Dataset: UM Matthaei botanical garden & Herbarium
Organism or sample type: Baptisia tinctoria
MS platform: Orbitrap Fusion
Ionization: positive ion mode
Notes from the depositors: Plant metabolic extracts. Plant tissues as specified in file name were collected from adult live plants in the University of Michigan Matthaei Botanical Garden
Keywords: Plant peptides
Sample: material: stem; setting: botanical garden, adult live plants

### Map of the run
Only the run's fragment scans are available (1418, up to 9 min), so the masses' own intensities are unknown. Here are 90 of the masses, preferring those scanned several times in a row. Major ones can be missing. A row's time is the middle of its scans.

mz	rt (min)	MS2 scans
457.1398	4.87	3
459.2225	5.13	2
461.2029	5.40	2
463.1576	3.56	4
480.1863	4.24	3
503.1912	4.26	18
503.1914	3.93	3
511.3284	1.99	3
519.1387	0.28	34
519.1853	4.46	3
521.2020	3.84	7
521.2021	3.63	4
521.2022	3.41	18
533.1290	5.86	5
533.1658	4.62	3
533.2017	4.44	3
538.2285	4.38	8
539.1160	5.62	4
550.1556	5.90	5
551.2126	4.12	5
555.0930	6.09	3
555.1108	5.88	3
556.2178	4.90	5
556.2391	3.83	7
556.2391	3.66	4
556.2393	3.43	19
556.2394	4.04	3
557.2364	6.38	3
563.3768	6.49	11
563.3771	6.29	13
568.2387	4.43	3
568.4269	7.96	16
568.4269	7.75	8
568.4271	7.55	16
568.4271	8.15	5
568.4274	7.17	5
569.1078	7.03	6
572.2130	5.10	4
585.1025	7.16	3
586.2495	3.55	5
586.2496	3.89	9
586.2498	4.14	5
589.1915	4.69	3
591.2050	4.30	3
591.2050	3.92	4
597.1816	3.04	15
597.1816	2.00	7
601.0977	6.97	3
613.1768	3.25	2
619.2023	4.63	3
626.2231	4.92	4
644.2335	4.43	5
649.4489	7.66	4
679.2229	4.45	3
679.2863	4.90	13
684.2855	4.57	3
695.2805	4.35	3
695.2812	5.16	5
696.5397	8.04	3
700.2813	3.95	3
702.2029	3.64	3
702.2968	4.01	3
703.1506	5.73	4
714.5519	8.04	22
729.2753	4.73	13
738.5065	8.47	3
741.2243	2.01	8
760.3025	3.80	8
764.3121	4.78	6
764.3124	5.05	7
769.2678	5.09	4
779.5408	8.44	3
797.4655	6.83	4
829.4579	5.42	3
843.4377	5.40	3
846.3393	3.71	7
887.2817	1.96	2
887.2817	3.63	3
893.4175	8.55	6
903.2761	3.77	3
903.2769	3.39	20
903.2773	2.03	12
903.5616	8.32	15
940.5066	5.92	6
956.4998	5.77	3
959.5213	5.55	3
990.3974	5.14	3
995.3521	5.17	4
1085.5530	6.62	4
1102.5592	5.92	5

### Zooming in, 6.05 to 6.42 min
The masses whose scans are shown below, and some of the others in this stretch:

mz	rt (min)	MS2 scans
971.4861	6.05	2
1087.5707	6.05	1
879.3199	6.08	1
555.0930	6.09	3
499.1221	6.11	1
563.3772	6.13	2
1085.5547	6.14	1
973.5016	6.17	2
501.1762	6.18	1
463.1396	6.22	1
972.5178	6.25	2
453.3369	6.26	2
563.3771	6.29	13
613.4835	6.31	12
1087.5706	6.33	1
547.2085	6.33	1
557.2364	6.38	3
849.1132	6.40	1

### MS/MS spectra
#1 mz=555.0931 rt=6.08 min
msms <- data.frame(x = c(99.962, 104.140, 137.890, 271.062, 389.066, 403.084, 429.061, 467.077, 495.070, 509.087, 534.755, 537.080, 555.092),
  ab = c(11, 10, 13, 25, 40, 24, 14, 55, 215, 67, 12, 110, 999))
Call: Mass differences fit CH2O2 to 509.087. Candidate ion formulas, none certain: C22H23N2O13S+ 0.12.

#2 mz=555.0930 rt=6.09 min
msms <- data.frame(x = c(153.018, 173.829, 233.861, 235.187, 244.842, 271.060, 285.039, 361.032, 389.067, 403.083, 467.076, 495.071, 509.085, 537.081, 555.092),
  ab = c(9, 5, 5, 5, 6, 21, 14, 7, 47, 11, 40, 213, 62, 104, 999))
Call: Mass differences fit C2H4O2 to 495.071. Candidate ion formulas, none certain: C30H19O11+ 0.86. If C30H19O11+: fragments: 537.081 C30H17O10+, 509.085 C29H17O9+, 495.071 C28H15O9+, 467.076 C27H15O8+, 403.083 C23H15O7+, 389.067 C22H13O7+, 285.039 C15H9O6+, 271.060 C15H11O5+, 153.018 C7H5O4+.

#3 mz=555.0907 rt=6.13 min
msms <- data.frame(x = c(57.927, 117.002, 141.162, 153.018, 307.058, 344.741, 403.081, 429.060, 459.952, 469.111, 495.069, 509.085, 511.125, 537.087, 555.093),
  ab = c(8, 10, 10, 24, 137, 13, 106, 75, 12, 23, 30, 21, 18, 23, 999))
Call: C28H20NaO11+; most likely C28H20O11 as [M+Na]+. No structure assigned. Another ion of the same compound would help confirm this.
Fragment ions:
  153.018 C7H5O4+
  307.058 C16H12NaO5+
  403.081 C23H15O7+
  429.060 C24H13O8+
  495.069 C26H16NaO9+
  509.085 C27H18NaO9+
  555.093 C28H20NaO11+ precursor

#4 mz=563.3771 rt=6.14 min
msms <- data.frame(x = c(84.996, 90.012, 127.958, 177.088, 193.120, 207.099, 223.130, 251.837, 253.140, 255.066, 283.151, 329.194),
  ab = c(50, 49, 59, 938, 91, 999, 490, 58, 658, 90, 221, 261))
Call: Candidate ion formulas, none certain: C27H56NaO10+ 0.55. Top candidate: [M+Na]+ of C27H56O10.

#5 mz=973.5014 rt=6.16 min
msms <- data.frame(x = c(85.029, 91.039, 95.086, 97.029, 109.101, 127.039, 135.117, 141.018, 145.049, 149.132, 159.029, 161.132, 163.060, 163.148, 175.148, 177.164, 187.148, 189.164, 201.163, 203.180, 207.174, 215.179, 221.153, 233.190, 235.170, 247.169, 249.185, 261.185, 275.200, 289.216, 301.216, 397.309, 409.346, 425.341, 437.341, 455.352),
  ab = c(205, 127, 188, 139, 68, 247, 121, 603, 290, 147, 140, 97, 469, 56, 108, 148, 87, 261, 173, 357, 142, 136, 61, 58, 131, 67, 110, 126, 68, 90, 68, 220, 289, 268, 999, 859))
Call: [M+H]+ of C48H76O20; a weak lead is CC1(C)CCC2(C(=O)OC3OC(CO)C(O)C(O)C3O)CCC3(C)C(=CCC4C5(C)CCC(OC6OC(CO)C(O)C(OC7OC(C(=O)O)C(O)C(O)C7O)C6O)C(C)(CO)C5CCC43C)C2C1 or something close to it. Likely class: Prenol lipids.
Fragment ions:
  85.029 C4H5O2+
  91.039 C3H7O3+
  95.086 C7H11+
  97.029 C5H5O2+
  109.101 C8H13+
  127.039 C6H7O3+
  135.117 C10H15+
  141.018 C6H5O4+
  145.049 C6H9O4+
  149.132 C11H17+
  159.029 C6H7O5+
  161.132 C12H17+
  163.060 C6H11O5+
  163.148 C12H19+
  175.148 C13H19+
  177.164 C13H21+
  187.148 C14H19+
  189.164 C14H21+
  203.180 C15H23+
  207.174 C14H23O+
  215.179 C16H23+
  221.153 C14H21O2+
  233.190 C16H25O+
  235.170 C15H23O2+
  247.169 C16H23O2+
  249.185 C16H25O2+
  261.185 C17H25O2+
  275.200 C18H27O2+
  289.216 C19H29O2+
  301.216 C20H29O2+
  409.346 C29H45O+
  425.341 C29H45O2+
  437.341 C30H45O2+
  455.352 C30H47O3+

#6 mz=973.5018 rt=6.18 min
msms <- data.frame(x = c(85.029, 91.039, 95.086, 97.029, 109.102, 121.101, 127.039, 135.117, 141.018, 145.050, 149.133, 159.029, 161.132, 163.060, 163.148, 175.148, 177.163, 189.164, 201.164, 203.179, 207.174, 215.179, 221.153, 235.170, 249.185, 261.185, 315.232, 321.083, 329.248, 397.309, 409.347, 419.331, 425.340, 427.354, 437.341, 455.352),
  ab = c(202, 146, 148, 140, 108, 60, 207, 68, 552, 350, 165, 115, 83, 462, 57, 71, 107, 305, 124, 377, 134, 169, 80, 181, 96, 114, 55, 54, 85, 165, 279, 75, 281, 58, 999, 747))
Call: [M+H]+ of C48H76O20; a weak lead is CC1(C)CCC2(C(=O)OC3OC(CO)C(O)C(O)C3O)CCC3(C)C(=CCC4C5(C)CCC(OC6OC(CO)C(O)C(OC7OC(C(=O)O)C(O)C(O)C7O)C6O)C(C)(CO)C5CCC43C)C2C1 or something close to it. Likely class: Prenol lipids.
Fragment ions:
  85.029 C4H5O2+
  91.039 C3H7O3+
  95.086 C7H11+
  97.029 C5H5O2+
  109.102 C8H13+
  121.101 C9H13+
  127.039 C6H7O3+
  135.117 C10H15+
  141.018 C6H5O4+
  145.050 C6H9O4+
  149.133 C11H17+
  159.029 C6H7O5+
  161.132 C12H17+
  163.060 C6H11O5+
  163.148 C12H19+
  175.148 C13H19+
  177.163 C13H21+
  189.164 C14H21+
  201.164 C15H21+
  203.179 C15H23+
  207.174 C14H23O+
  215.179 C16H23+
  221.153 C14H21O2+
  235.170 C15H23O2+
  249.185 C16H25O2+
  261.185 C17H25O2+
  315.232 C21H31O2+
  329.248 C22H33O2+
  397.309 C27H41O2+
  409.347 C29H45O+
  419.331 C30H43O+
  425.340 C29H45O2+
  437.341 C30H45O2+
  455.352 C30H47O3+

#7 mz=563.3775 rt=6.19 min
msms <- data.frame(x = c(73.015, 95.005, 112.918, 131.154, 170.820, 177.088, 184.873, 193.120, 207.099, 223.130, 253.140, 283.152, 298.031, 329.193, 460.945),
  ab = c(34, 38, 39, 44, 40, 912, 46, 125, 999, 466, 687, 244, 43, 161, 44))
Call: Candidate ion formulas, none certain: C27H56NaO10+ 0.13.

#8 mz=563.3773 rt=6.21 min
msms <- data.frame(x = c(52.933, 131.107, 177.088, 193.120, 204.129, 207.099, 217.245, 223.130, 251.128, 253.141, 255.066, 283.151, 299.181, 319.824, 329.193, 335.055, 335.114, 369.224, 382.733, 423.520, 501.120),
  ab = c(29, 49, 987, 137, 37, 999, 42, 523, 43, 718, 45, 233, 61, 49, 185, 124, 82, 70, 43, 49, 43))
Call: Candidate ion formulas, none certain: C27H56NaO10+ 0.12.

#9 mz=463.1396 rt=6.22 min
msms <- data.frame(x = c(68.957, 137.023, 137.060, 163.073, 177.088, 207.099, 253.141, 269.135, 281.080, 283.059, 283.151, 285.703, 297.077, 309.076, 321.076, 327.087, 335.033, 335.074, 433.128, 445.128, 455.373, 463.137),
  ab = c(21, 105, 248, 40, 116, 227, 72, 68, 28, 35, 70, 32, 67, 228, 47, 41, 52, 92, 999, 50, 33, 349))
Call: No annotation.

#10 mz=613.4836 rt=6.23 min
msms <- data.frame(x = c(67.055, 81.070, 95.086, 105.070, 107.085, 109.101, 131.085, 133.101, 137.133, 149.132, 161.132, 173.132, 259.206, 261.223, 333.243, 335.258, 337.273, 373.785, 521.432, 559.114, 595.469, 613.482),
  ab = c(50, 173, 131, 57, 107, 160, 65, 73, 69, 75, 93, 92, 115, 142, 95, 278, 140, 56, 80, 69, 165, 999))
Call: Tentative composition C39H65O5+.
Fragment ions:
  67.055 C5H7+
  81.070 C6H9+
  95.086 C7H11+
  105.070 C8H9+
  107.085 C8H11+
  109.101 C8H13+
  131.085 C10H11+
  133.101 C10H13+
  137.133 C10H17+
  149.132 C11H17+
  161.132 C12H17+
  173.132 C13H17+
  259.206 C18H27O+
  333.243 C21H33O3+
  335.258 C21H35O3+
  337.273 C21H37O3+
  613.482 C39H65O5+ precursor

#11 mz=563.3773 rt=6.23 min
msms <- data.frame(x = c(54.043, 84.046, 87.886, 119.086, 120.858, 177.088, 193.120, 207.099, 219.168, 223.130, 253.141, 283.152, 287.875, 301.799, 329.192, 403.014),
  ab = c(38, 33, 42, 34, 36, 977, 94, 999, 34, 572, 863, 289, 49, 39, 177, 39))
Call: Candidate ion formulas, none certain: C27H56NaO10+ 0.17.

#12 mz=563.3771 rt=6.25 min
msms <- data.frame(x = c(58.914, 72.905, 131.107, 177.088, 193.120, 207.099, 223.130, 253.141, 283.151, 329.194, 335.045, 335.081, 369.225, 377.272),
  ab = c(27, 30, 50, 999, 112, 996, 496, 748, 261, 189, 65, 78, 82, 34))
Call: Candidate ion formulas, none certain: C27H56NaO10+ 0.38.

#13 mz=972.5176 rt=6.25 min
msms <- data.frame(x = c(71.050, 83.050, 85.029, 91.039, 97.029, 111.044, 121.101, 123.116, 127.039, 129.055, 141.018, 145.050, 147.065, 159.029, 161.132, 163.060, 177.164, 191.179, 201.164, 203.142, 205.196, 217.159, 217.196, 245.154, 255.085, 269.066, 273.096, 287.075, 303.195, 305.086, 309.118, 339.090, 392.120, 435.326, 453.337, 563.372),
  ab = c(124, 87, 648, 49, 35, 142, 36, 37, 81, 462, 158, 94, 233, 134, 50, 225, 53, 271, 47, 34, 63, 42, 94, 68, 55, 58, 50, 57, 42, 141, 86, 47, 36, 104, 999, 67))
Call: [M+NH4]+ of C48H74O19; a weak lead is CC1OC(OC2C(OC3C(OC4CCC5(C)C(CCC6(C)C5CC=C5C7CC(C)(C(=O)O)CC(=O)C7(C)CCC56C)C4(C)C)OC(C(=O)O)C(O)C3O)OC(CO)C(O)C2O)C(O)C(O)C1O or something close to it. Another ion of the same compound would help confirm this.
Fragment ions:
  71.050 C4H7O+
  83.050 C5H7O+
  85.029 C4H5O2+
  91.039 C3H7O3+
  111.044 C6H7O2+
  127.039 C6H7O3+
  129.055 C6H9O3+
  141.018 C6H5O4+
  145.050 C6H9O4+
  147.065 C6H11O4+
  159.029 C6H7O5+
  161.132 C12H17+
  163.060 C6H11O5+
  177.164 C13H21+
  191.179 C14H23+
  201.164 C15H21+
  217.159 C15H21O+
  245.154 C16H21O2+
  269.066 C12H13O7+
  287.075 C12H15O8+
  303.195 C19H27O3+
  305.086 C12H17O9+
  309.118 C12H21O9+
  435.326 C30H43O2+
  453.337 C30H45O3+
  563.372 C36H51O5+

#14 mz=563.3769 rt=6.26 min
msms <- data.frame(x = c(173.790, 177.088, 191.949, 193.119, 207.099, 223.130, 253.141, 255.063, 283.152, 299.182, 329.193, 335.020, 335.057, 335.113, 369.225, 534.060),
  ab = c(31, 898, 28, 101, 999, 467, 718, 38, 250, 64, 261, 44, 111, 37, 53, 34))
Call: Candidate ion formulas, none certain: C27H56NaO10+ 0.68. Top candidate: [M+Na]+ of C27H56O10. If C27H56NaO10+: assigned product ions: 329.193 C15H30NaO6+, 299.182 C14H28NaO5+.

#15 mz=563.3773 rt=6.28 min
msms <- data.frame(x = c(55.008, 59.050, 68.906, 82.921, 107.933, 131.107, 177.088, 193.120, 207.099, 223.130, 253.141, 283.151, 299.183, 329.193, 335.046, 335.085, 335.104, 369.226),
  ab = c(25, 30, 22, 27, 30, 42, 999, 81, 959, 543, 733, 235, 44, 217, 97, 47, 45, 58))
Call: Candidate ion formulas, none certain: C27H56NaO10+ 0.36.

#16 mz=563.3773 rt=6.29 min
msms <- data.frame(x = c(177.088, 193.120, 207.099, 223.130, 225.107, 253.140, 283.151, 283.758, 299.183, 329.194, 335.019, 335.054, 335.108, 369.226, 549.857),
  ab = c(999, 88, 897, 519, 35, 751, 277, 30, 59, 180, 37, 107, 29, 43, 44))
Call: Candidate ion formulas, none certain: C27H56NaO10+ 0.14.

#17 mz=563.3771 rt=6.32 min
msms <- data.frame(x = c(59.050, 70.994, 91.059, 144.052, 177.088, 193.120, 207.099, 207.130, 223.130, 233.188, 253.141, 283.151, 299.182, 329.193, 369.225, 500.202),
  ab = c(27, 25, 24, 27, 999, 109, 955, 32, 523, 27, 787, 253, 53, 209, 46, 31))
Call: Candidate ion formulas, none certain: C27H56NaO10+ 0.38.

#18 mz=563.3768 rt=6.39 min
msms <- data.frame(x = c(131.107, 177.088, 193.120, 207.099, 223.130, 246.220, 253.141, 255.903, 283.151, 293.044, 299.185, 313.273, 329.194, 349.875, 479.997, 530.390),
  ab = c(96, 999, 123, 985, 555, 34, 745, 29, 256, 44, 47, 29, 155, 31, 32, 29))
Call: Candidate ion formulas, none certain: C27H56NaO10+ 0.64. Top candidate: [M+Na]+ of C27H56O10. If C27H56NaO10+: fragments: 329.194 C15H30NaO6+, 299.185 C16H27O5+, 131.107 C7H15O2+.

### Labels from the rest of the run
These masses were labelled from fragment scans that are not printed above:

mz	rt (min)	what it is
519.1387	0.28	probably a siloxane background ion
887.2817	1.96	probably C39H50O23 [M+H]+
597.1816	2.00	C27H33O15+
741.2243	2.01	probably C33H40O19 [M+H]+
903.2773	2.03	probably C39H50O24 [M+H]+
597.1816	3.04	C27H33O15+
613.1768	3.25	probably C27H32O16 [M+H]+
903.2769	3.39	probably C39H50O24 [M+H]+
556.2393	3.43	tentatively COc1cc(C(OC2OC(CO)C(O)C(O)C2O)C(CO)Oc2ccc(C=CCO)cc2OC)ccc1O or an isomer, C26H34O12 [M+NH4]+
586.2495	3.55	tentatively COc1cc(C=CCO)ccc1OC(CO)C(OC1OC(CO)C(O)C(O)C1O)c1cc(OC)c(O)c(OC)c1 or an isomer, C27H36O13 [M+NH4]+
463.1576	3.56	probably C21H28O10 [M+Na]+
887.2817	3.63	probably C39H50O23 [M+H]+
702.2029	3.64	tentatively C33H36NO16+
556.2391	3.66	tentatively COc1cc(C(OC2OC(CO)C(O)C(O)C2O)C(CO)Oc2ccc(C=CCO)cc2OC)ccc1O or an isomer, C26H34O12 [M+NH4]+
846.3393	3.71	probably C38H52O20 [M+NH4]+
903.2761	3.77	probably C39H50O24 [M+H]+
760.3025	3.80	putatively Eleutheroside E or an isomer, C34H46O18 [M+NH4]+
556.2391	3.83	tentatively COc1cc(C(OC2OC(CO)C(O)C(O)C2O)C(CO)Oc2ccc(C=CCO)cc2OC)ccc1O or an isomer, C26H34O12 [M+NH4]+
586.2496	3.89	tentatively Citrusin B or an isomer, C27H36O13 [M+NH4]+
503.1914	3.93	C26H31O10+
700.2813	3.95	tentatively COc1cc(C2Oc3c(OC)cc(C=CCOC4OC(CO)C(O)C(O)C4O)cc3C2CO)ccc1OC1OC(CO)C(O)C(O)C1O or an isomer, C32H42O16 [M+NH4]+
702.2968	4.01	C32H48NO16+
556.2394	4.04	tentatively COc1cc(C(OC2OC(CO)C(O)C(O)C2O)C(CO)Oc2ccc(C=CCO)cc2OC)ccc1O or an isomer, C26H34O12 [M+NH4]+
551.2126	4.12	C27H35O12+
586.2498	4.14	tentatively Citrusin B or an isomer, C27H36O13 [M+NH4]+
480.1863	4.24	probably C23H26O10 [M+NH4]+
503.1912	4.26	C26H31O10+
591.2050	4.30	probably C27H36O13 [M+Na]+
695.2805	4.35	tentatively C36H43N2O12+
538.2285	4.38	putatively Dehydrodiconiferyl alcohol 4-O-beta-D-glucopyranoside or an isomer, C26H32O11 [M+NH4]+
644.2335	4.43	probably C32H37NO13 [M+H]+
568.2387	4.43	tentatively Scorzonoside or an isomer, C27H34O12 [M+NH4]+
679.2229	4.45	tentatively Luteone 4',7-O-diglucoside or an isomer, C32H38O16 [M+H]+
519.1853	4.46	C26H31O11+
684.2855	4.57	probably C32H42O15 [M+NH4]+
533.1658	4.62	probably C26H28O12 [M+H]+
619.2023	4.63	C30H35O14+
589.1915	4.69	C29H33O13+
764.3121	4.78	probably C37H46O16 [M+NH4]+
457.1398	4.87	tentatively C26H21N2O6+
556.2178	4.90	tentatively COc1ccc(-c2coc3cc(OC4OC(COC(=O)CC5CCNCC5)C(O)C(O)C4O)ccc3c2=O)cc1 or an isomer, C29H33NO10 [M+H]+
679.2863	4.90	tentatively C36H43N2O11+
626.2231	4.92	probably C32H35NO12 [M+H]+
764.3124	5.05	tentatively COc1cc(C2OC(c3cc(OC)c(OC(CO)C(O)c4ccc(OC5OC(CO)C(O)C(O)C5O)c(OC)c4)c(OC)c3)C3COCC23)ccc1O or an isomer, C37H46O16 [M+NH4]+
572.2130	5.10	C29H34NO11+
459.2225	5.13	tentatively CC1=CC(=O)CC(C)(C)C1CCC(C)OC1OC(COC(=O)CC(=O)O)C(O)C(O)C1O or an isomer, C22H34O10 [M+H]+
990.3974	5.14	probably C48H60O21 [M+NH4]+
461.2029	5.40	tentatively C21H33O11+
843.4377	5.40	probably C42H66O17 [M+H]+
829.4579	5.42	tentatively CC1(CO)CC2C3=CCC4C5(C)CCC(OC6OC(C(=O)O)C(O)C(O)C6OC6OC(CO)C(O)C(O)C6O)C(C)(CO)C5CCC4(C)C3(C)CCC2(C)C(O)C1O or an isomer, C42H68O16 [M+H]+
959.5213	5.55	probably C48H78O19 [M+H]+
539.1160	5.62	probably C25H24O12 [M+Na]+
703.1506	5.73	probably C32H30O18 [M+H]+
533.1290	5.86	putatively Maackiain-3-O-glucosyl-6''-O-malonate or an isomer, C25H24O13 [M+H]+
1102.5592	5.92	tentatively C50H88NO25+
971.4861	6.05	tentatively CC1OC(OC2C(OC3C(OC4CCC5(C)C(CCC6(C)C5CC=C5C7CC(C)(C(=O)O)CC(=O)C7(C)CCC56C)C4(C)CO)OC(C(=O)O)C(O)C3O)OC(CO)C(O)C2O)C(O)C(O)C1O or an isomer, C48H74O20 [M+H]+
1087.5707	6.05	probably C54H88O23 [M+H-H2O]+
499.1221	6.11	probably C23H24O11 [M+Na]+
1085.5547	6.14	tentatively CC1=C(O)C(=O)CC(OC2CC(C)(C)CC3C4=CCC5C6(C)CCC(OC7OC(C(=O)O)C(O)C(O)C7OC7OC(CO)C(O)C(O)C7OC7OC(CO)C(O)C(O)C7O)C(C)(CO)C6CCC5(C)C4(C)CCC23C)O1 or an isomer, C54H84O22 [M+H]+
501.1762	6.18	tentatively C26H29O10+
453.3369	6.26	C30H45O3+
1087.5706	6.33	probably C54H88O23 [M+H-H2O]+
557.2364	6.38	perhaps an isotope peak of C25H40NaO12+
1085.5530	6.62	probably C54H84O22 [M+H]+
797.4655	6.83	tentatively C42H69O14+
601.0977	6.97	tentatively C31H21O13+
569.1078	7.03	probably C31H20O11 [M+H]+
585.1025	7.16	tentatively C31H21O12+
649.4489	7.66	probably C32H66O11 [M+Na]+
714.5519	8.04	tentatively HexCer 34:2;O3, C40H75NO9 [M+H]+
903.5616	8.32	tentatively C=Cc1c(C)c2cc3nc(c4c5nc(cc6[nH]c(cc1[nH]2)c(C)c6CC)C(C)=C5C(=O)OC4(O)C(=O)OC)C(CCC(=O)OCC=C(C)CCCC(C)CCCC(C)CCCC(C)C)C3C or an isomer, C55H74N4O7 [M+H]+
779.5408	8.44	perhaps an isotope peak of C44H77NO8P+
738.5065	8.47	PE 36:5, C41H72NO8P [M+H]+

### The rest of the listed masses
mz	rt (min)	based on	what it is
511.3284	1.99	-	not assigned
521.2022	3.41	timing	probably [M+H-H2O]+ of the molecule that gives 556.2393 (C26H34O12)
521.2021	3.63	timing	probably [M+H-H2O]+ of the molecule that gives 556.2391 (C26H34O12)
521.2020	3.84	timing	probably [M+H-H2O]+ of the molecule that gives 556.2391 (C26H34O12)
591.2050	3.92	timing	probably [M+Na]+ of the molecule that gives 586.2496 (tentatively Citrusin B or an isomer)
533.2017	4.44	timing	probably [M+H-H2O]+ of the molecule that gives 568.2387 (tentatively Scorzonoside or an isomer)
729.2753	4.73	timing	probably [M+H-H2O]+ of the molecule that gives 764.3121 (C37H46O16)
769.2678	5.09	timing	probably [M+Na]+ of the molecule that gives 764.3124 (C37H46O16)
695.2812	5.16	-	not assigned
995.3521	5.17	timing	probably [M+Na]+ of the molecule that gives 990.3974 (C48H60O21)
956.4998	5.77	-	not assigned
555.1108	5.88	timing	probably [M+Na]+ of the molecule that gives 533.1290 (putatively Maackiain-3-O-glucosyl-6''-O-malonate or an isomer)
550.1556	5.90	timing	probably [M+NH4]+ of the molecule that gives 533.1290 (putatively Maackiain-3-O-glucosyl-6''-O-malonate or an isomer)
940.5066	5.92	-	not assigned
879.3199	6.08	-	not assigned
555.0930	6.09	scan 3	probably C28H20O11 [M+Na]+
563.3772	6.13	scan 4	not assigned
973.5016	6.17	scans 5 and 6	tentatively CC1(C)CCC2(C(=O)OC3OC(CO)C(O)C(O)C3O)CCC3(C)C(=CCC4C5(C)CCC(OC6OC(CO)C(O)C(OC7OC(C(=O)O)C(O)C(O)C7O)C6O)C(C)(CO)C5CCC43C)C2C1 or an isomer, C48H76O20 [M+H]+
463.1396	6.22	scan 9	not assigned
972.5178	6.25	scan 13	tentatively CC1OC(OC2C(OC3C(OC4CCC5(C)C(CCC6(C)C5CC=C5C7CC(C)(C(=O)O)CC(=O)C7(C)CCC56C)C4(C)C)OC(C(=O)O)C(O)C3O)OC(CO)C(O)C2O)C(O)C(O)C1O or an isomer, C48H74O19 [M+NH4]+
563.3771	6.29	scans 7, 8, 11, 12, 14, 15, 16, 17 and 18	not assigned
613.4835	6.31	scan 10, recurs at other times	tentatively C39H65O5+ (perhaps background, or a peak's tail)
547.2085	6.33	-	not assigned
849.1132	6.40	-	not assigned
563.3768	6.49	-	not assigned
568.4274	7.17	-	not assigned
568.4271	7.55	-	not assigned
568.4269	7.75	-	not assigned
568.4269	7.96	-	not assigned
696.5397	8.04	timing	probably [M+H-H2O]+ of the molecule that gives 714.5519 (tentatively HexCer 34:2;O3)
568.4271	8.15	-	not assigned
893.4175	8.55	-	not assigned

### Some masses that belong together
- At 3.43 min, 2 masses probably come from one molecule, tentatively COc1cc(C(OC2OC(CO)C(O)C(O)C2O)C(CO)Oc2ccc(C=CCO)cc2OC)ccc1O or an isomer (C26H34O12): 556.2393 [M+NH4]+ and 521.2022 [M+H-H2O]+.
- At 3.66 min, 2 masses probably come from one molecule, tentatively COc1cc(C(OC2OC(CO)C(O)C(O)C2O)C(CO)Oc2ccc(C=CCO)cc2OC)ccc1O or an isomer (C26H34O12): 556.2391 [M+NH4]+ and 521.2021 [M+H-H2O]+.
- At 3.83 min, 2 masses probably come from one molecule, tentatively COc1cc(C(OC2OC(CO)C(O)C(O)C2O)C(CO)Oc2ccc(C=CCO)cc2OC)ccc1O or an isomer (C26H34O12): 556.2391 [M+NH4]+ and 521.2020 [M+H-H2O]+.
- At 3.89 min, 2 masses probably come from one molecule, tentatively Citrusin B or an isomer (C27H36O13): 586.2496 [M+NH4]+ and 591.2050 [M+Na]+.
- At 4.43 min, 2 masses probably come from one molecule, tentatively Scorzonoside or an isomer (C27H34O12): 568.2387 [M+NH4]+ and 533.2017 [M+H-H2O]+.
- At 4.78 min, 2 masses probably come from one molecule, C37H46O16: 764.3121 [M+NH4]+ and 729.2753 [M+H-H2O]+.
- At 5.05 min, 2 masses probably come from one molecule, tentatively COc1cc(C2OC(c3cc(OC)c(OC(CO)C(O)c4ccc(OC5OC(CO)C(O)C(O)C5O)c(OC)c4)c(OC)c3)C3COCC23)ccc1O or an isomer (C37H46O16): 764.3124 [M+NH4]+ and 769.2678 [M+Na]+.
- At 5.14 min, 2 masses probably come from one molecule, C48H60O21: 990.3974 [M+NH4]+ and 995.3521 [M+Na]+.
- At 5.86 min, 3 masses probably come from one molecule, putatively Maackiain-3-O-glucosyl-6''-O-malonate or an isomer (C25H24O13): 533.1290 [M+H]+, 555.1108 [M+Na]+ and 550.1556 [M+NH4]+.
- At 8.04 min, 2 masses probably come from one molecule, tentatively HexCer 34:2;O3 (C40H75NO9): 714.5519 [M+H]+ and 696.5397 [M+H-H2O]+.